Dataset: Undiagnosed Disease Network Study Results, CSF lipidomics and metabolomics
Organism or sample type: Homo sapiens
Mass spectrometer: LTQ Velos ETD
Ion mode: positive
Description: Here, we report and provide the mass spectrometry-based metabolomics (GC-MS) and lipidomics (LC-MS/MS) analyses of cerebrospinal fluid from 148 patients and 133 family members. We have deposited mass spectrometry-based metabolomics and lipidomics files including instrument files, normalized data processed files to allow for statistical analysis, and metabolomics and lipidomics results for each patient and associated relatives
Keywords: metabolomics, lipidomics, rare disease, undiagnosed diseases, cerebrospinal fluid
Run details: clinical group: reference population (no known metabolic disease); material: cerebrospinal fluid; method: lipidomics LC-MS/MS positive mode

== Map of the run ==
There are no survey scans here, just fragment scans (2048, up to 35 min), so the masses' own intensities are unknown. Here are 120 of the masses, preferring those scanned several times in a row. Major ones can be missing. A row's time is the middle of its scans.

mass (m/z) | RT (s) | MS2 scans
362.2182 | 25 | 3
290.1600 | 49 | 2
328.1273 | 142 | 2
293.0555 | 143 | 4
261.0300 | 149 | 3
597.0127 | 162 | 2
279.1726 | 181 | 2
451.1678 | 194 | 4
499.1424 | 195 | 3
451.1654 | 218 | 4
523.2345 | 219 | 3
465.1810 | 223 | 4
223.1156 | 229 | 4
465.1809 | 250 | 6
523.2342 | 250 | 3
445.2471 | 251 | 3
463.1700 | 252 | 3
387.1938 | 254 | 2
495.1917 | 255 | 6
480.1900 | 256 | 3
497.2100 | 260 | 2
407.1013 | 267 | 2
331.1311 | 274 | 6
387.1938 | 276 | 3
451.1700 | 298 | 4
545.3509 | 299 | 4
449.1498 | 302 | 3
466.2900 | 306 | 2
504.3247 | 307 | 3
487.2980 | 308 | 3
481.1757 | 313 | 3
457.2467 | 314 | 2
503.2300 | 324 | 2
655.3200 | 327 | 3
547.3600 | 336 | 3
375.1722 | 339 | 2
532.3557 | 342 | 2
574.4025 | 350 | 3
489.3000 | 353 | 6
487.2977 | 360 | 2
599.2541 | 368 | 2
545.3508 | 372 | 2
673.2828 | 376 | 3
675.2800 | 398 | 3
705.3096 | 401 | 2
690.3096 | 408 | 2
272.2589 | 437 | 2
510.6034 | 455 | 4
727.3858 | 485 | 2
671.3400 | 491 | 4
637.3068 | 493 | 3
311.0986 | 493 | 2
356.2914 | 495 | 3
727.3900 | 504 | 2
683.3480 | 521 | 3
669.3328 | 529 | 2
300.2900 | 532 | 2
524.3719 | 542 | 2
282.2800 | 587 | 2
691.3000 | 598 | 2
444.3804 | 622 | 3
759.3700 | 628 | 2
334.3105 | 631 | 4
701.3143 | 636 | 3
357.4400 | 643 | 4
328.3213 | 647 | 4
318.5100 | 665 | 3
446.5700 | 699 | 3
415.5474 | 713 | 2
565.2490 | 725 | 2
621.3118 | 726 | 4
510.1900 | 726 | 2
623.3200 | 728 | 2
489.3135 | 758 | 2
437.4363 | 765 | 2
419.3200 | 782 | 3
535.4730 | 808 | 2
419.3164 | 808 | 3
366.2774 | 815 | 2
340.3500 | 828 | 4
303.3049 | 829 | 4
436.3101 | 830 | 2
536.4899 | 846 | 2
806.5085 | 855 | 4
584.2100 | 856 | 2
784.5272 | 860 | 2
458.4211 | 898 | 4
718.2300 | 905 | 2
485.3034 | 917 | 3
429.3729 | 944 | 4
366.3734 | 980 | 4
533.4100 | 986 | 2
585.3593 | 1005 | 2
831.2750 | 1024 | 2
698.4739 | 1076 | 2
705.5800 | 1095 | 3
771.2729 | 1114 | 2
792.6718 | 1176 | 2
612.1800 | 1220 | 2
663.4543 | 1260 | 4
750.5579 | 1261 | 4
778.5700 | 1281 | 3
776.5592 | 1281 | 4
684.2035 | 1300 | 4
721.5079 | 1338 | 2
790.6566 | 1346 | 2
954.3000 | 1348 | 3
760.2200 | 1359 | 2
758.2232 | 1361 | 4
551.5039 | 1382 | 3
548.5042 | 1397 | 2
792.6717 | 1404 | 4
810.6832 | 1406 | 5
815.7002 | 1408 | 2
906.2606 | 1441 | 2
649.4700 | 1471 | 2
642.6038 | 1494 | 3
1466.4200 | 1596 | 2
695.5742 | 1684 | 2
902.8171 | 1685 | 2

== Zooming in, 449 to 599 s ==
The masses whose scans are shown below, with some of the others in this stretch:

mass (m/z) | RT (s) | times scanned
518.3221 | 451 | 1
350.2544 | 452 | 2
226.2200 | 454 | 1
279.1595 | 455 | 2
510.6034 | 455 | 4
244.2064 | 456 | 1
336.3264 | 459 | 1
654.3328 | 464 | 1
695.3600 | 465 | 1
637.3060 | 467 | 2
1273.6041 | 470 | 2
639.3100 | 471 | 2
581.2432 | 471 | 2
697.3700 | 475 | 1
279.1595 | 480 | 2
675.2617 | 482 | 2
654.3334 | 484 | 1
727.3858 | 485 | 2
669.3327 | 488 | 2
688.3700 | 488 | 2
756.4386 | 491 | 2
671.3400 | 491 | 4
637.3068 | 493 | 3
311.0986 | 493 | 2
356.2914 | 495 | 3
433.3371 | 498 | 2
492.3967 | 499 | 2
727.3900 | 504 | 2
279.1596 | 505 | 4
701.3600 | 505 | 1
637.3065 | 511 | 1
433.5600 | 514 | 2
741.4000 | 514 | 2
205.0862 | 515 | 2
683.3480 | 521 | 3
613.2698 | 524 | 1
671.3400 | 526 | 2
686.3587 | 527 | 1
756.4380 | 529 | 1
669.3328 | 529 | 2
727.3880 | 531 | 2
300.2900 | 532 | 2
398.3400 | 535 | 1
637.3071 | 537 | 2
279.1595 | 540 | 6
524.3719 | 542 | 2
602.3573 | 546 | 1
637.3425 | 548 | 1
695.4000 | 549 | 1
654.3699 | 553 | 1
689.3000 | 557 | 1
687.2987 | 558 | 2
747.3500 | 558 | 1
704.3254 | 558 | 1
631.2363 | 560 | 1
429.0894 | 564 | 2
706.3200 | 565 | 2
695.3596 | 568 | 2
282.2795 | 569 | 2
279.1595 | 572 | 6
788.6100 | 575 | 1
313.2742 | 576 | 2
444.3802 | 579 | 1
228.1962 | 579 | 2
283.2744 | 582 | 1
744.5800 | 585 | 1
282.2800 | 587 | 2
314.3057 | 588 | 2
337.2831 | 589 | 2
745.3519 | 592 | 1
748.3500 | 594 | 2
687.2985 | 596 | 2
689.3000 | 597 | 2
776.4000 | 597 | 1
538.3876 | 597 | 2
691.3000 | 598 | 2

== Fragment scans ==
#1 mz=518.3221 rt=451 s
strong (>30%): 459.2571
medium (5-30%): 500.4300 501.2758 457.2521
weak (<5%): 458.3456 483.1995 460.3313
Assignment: Tentative composition C24H50NNaO7P+. Some main peaks are unassigned, so the spectrum may be mixed.

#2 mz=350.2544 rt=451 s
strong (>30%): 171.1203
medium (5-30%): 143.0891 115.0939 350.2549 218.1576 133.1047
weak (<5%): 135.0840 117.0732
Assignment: Ranked ion formulas (unconfirmed): C18H40NOS2+, score 0.13.

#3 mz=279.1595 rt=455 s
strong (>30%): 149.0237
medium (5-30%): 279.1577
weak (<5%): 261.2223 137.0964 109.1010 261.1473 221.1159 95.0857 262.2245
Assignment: [M+H]+ of C16H22O4; a weak lead is Dibutyl phthalate, CCCCOC(=O)c1ccccc1C(=O)OCCCC or something close to it. Likely class: Benzene and substituted derivatives.
Peak assignments: 149.0237 C8H5O3+; 279.1577 C16H23O4+ precursor

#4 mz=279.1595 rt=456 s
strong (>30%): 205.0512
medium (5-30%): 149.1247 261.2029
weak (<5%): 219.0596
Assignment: Ion formula C16H23O4+; adduct and structure open. A better scan would help confirm this. Some main peaks are unassigned, so the spectrum may be mixed.

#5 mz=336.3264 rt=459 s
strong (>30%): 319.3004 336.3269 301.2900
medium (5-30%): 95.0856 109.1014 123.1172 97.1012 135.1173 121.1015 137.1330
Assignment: Ion formula C22H42NO+; adduct and structure open.
Peak assignments: 95.0856 C7H11+; 97.1012 C7H13+; 109.1014 C8H13+; 121.1015 C9H13+; 123.1172 C9H15+; 135.1173 C10H15+; 137.1330 C10H17+; 301.2900 C22H37+; 319.3004 C22H39O+; 336.3269 C22H42NO+ precursor

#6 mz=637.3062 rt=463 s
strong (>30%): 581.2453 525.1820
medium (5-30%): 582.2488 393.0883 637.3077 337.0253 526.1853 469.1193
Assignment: Tentative composition C33H51O8P2+.
Structure candidates for C33H50O8P2 [M+H]+, most likely first: CC(C)(C)c1ccc(OP2(=O)OCC3(CO2)COP(=O)(Oc2ccc(C(C)(C)C)cc2C(C)(C)C)OC3)c(C(C)(C)C)c1 (0.47); something else (0.53)
Peak assignments: 337.0253 C11H15O8P2+; 393.0883 C15H23O8P2+; 469.1193 C21H27O8P2+; 525.1820 C25H35O8P2+; 581.2453 C29H43O8P2+; 637.3077 C33H51O8P2+ precursor

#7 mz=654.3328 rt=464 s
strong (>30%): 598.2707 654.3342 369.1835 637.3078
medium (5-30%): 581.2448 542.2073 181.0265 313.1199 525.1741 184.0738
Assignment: Tentative composition C33H54NO8P2+. The call may need more than this one scan.
Peak assignments: 181.0265 C5H10O5P+; 184.0738 C5H15NO4P+; 313.1199 C15H22O5P+; 369.1835 C19H30O5P+; 542.2073 C25H38NO8P2+; 581.2448 C29H43O8P2+; 598.2707 C29H46NO8P2+; 637.3078 C33H51O8P2+; 654.3342 C33H54NO8P2+ precursor

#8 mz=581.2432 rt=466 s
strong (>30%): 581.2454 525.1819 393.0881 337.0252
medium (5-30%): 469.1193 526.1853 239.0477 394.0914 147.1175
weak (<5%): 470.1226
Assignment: Losses from the precursor: C4H8 to 525.1819. Low-mass fragments fit 147.1175 C11H15+.

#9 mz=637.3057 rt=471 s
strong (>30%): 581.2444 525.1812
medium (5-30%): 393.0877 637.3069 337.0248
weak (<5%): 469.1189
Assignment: Tentative composition C33H51O8P2+. Another ion of the same compound would help confirm this.
Peak assignments: 337.0248 C11H15O8P2+; 393.0877 C15H23O8P2+; 469.1189 C21H27O8P2+; 525.1812 C25H35O8P2+; 581.2444 C29H43O8P2+; 637.3069 C33H51O8P2+ precursor

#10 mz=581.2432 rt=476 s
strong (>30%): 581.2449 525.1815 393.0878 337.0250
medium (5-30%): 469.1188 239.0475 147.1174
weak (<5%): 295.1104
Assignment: Losses from the precursor: C4H8 to 525.1815. Low-mass fragments fit 147.1174 C11H15+. Ranked ion formulas (unconfirmed): C29H43O8P2+, score 0.22.

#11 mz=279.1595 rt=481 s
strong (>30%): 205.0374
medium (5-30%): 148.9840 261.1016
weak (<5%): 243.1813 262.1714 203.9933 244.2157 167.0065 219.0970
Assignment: Ion formula C16H23O4+; adduct and structure open. A better scan would help confirm this. Some main peaks are unassigned, so the spectrum may be mixed.

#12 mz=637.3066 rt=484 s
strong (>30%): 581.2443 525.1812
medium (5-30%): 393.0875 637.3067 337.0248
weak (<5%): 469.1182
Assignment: Tentative composition C33H51O8P2+. Another ion of the same compound would help confirm this.
Peak assignments: 337.0248 C11H15O8P2+; 393.0875 C15H23O8P2+; 469.1182 C21H27O8P2+; 525.1812 C25H35O8P2+; 581.2443 C29H43O8P2+; 637.3067 C33H51O8P2+ precursor

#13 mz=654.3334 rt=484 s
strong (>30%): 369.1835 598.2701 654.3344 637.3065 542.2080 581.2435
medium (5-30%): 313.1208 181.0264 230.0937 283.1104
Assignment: Tentative composition C33H54NO8P2+. A better scan would help confirm this.
Peak assignments: 181.0264 C5H10O5P+; 230.0937 C10H17NO3P+; 283.1104 C14H20O4P+; 313.1208 C15H22O5P+; 369.1835 C19H30O5P+; 542.2080 C25H38NO8P2+; 581.2435 C29H43O8P2+; 598.2701 C29H46NO8P2+; 637.3065 C33H51O8P2+; 654.3344 C33H54NO8P2+ precursor

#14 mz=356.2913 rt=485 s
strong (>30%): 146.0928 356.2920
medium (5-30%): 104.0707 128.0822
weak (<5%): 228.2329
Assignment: Ion C19H38N3O3+, likely [M+H]+ of C19H37N3O3; structure open.
Structure candidates for C19H37N3O3 [M+H]+, most likely first: CCCCCCCCCCCCCC(=O)NC(=N)N(C)CC(=O)OC (in silico) (0.15); something else (0.85)
Peak assignments: 104.0707 C4H10NO2+; 128.0822 C5H10N3O+; 146.0928 C5H12N3O2+; 356.2920 C19H38N3O3+ precursor

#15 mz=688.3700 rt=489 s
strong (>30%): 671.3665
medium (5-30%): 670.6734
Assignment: Ranked ion formulas (unconfirmed): C37H54NO11+, score 0.43.

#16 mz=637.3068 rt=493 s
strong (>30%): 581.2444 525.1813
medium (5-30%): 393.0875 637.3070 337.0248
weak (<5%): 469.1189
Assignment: Losses from the precursor: C4H8 to 581.2444. Ranked ion formulas (unconfirmed): C29H49O15+, score 0.85. Top candidate: [M+H]+ of C29H48O15. Assuming C29H49O15+: fragment formulas: 581.2444 C25H41O15+, 525.1813 C21H33O15+, 469.1189 C17H25O15+, 393.0875 C11H21O15+.

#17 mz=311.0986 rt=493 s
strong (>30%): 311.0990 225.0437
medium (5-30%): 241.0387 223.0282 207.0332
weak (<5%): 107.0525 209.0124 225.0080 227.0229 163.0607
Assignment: Reads as siloxane background ion.

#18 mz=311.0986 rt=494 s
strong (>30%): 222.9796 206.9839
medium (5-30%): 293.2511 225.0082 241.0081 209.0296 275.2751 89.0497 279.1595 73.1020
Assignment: Reads as siloxane background ion. A better scan would help confirm this.

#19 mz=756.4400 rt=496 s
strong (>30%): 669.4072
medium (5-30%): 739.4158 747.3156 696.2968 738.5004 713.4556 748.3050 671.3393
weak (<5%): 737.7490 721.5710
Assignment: Losses from the precursor: NH3 to 739.4158.

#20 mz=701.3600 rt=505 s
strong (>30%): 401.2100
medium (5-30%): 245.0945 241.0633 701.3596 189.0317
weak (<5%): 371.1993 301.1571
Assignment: Tentative composition C35H59O10P2+.
Peak assignments: 189.0317 C7H10O4P+; 241.0633 C11H14O4P+; 245.0945 C11H18O4P+; 401.2100 C20H34O6P+; 701.3596 C35H59O10P2+ precursor

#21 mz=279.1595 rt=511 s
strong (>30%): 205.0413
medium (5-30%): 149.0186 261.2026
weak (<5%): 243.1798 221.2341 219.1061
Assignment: Ion formula C16H23O4+; adduct and structure open. A better scan would help confirm this. Some main peaks are unassigned, so the spectrum may be mixed.

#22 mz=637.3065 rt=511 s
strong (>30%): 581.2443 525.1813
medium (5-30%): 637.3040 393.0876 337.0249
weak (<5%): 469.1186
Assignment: Losses from the precursor: C4H8 to 581.2443. Ranked ion formulas (unconfirmed): C29H49O15+, score 0.78. Top candidate: [M+H]+ of C29H48O15. Assuming C29H49O15+: assigned ions: 581.2443 C25H41O15+, 525.1813 C21H33O15+, 469.1186 C17H25O15+, 393.0876 C11H21O15+.

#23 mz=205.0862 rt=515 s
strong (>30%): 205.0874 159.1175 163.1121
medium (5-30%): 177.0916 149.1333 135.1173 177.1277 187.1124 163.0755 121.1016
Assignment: Tentative composition C12H13O3+. A better scan would help confirm this.

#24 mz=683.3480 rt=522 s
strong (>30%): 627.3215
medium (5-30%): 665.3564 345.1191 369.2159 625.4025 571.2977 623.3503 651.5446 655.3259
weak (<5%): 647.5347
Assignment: Tentative composition C35H57O9P2+. Another ion of the same compound would help confirm this.
Peak assignments: 571.2977 C29H49O7P2+; 627.3215 C32H53O8P2+

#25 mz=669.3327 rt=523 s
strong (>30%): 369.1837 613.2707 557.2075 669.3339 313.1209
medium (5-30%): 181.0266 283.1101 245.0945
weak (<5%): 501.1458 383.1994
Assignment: Losses from the precursor: C4H8 to 613.2707. Ranked ion formulas (unconfirmed): C34H55O9P2+, score 0.17.

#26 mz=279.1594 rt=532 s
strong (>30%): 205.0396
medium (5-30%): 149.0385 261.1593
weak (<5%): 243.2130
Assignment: Ion formula C16H23O4+; adduct and structure open. A better scan would help confirm this. Some main peaks are unassigned, so the spectrum may be mixed.

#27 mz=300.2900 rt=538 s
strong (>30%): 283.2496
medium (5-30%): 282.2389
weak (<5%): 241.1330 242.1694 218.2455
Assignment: Tentative composition C18H38NO2+.

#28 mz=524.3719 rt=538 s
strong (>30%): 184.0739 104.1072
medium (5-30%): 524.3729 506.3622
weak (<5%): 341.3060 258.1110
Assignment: [M+H]+ of LPC 18:0, C26H54NO7P (rule-based lipid annotation).
Peak assignments: 104.1072 C5H14NO+; 184.0739 C5H15NO4P+; 506.3622 C26H53NO6P+; 524.3729 C26H55NO7P+ precursor

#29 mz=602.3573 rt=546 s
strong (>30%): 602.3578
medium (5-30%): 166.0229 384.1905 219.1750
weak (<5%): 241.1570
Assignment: Likely Cn1c(=O)n(Cc2cc(C(C)(C)C)c(O)c(C(C)(C)C)c2)c(=O)n(Cc2cc(C(C)(C)C)c(O)c(C(C)(C)C)c2)c1=O (C34H49N3O5, [M+Na]+). Likely class: Benzene and substituted derivatives.
Structure candidates for C34H49N3O5 [M+Na]+, most likely first: Cn1c(=O)n(Cc2cc(C(C)(C)C)c(O)c(C(C)(C)C)c2)c(=O)n(Cc2cc(C(C)(C)C)c(O)c(C(C)(C)C)c2)c1=O (0.77); something else (0.23)
Peak assignments: 166.0229 C4H5N3NaO3+; 219.1750 C15H23O+ from *Cc1cc(C(C)(C)C)c(O)c(C(C)(C)C)c1; 241.1570 C15H22NaO+; 384.1905 C19H27N3NaO4+; 602.3578 C34H49N3NaO5+ precursor

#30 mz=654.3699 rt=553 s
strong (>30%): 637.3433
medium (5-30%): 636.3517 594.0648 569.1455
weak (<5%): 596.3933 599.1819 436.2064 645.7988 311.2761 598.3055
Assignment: Losses from the precursor: NH3 to 637.3433.

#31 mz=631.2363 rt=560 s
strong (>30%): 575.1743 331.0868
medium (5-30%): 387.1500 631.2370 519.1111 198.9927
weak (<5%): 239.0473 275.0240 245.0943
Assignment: Losses from the precursor: C4H8 to 575.1743. Ranked ion formulas (unconfirmed): C36H41O6P2+, score 0.11.

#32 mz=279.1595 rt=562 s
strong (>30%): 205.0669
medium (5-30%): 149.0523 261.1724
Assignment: Ion formula C16H23O4+; adduct and structure open. A better scan would help confirm this. Some main peaks are unassigned, so the spectrum may be mixed.

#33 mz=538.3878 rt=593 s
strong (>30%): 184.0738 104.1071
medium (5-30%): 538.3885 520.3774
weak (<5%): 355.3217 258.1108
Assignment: lysophosphatidylcholine; LPC 19:0; C27H56NO7P; [M+H]+.
Peak assignments: 104.1071 C5H14NO+; 184.0738 C5H15NO4P+; 520.3774 C27H55NO6P+; 538.3885 C27H57NO7P+ precursor

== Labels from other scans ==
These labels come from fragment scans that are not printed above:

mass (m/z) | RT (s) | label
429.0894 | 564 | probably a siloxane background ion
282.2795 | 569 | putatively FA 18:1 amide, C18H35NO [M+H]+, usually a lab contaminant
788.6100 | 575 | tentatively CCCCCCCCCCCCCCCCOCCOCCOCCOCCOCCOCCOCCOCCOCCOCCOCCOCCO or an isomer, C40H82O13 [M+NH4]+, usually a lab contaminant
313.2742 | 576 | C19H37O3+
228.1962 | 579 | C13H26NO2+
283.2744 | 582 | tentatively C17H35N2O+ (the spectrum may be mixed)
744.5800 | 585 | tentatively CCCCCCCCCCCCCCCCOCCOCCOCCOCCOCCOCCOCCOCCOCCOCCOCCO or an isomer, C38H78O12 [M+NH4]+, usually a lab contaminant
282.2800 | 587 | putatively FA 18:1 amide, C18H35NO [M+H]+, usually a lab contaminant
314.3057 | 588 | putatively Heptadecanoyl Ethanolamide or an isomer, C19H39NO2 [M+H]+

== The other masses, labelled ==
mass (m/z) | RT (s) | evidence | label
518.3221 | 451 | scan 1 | tentatively C24H50NNaO7P+ (the spectrum may be mixed)
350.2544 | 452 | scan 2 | unknown
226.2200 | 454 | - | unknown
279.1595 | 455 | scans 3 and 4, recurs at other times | tentatively Dibutyl phthalate or an isomer, C16H22O4 [M+H]+, usually a lab contaminant (perhaps background, or a peak's tail)
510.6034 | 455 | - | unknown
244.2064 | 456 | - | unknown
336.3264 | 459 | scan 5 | C22H42NO+
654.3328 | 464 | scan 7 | tentatively C33H54NO8P2+
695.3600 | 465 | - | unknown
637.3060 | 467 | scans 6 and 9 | tentatively C33H51O8P2+
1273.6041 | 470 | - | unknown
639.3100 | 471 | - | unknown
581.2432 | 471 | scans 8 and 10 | unknown
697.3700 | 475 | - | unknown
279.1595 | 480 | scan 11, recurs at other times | probably C16H23O4+ (the spectrum may be mixed) (perhaps background, or a peak's tail)
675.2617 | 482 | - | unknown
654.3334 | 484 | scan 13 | tentatively C33H54NO8P2+
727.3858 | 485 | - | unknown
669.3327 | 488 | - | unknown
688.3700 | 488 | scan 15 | unknown
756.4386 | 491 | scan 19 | unknown
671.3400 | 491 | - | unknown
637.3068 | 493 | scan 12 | tentatively C33H51O8P2+
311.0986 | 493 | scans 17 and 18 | probably a siloxane background ion
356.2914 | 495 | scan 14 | probably C19H37N3O3 [M+H]+
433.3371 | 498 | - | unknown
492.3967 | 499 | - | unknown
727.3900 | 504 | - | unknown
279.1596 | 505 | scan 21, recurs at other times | probably C16H23O4+ (the spectrum may be mixed) (perhaps background, or a peak's tail)
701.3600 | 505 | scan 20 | tentatively C35H59O10P2+
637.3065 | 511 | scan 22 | unknown
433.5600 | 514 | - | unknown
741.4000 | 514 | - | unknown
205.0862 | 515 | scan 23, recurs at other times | tentatively C12H13O3+ (perhaps background, or a peak's tail)
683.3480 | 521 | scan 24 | tentatively C35H57O9P2+
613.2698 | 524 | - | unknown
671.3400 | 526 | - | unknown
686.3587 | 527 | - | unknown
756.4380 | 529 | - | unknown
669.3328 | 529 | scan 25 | unknown
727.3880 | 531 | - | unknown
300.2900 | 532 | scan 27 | tentatively C18H38NO2+
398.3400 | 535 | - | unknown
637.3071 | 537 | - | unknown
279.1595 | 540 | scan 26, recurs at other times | probably C16H23O4+ (the spectrum may be mixed) (perhaps background, or a peak's tail)
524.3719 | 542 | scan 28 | LPC 18:0, C26H54NO7P [M+H]+
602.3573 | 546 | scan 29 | likely Cn1c(=O)n(Cc2cc(C(C)(C)C)c(O)c(C(C)(C)C)c2)c(=O)n(Cc2cc(C(C)(C)C)c(O)c(C(C)(C)C)c2)c1=O, C34H49N3O5 [M+Na]+, usually a lab contaminant
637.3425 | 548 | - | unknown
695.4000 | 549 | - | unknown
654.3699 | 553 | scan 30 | unknown
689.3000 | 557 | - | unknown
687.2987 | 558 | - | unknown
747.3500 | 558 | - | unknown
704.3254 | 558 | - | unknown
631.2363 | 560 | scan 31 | unknown
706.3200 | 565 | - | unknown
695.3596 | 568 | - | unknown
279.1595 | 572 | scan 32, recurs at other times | probably C16H23O4+ (the spectrum may be mixed) (perhaps background, or a peak's tail)
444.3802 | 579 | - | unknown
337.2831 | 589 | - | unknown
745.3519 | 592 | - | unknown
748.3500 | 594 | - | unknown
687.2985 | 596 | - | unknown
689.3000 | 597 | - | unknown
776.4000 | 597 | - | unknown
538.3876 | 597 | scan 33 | LPC 19:0, C27H56NO7P [M+H]+
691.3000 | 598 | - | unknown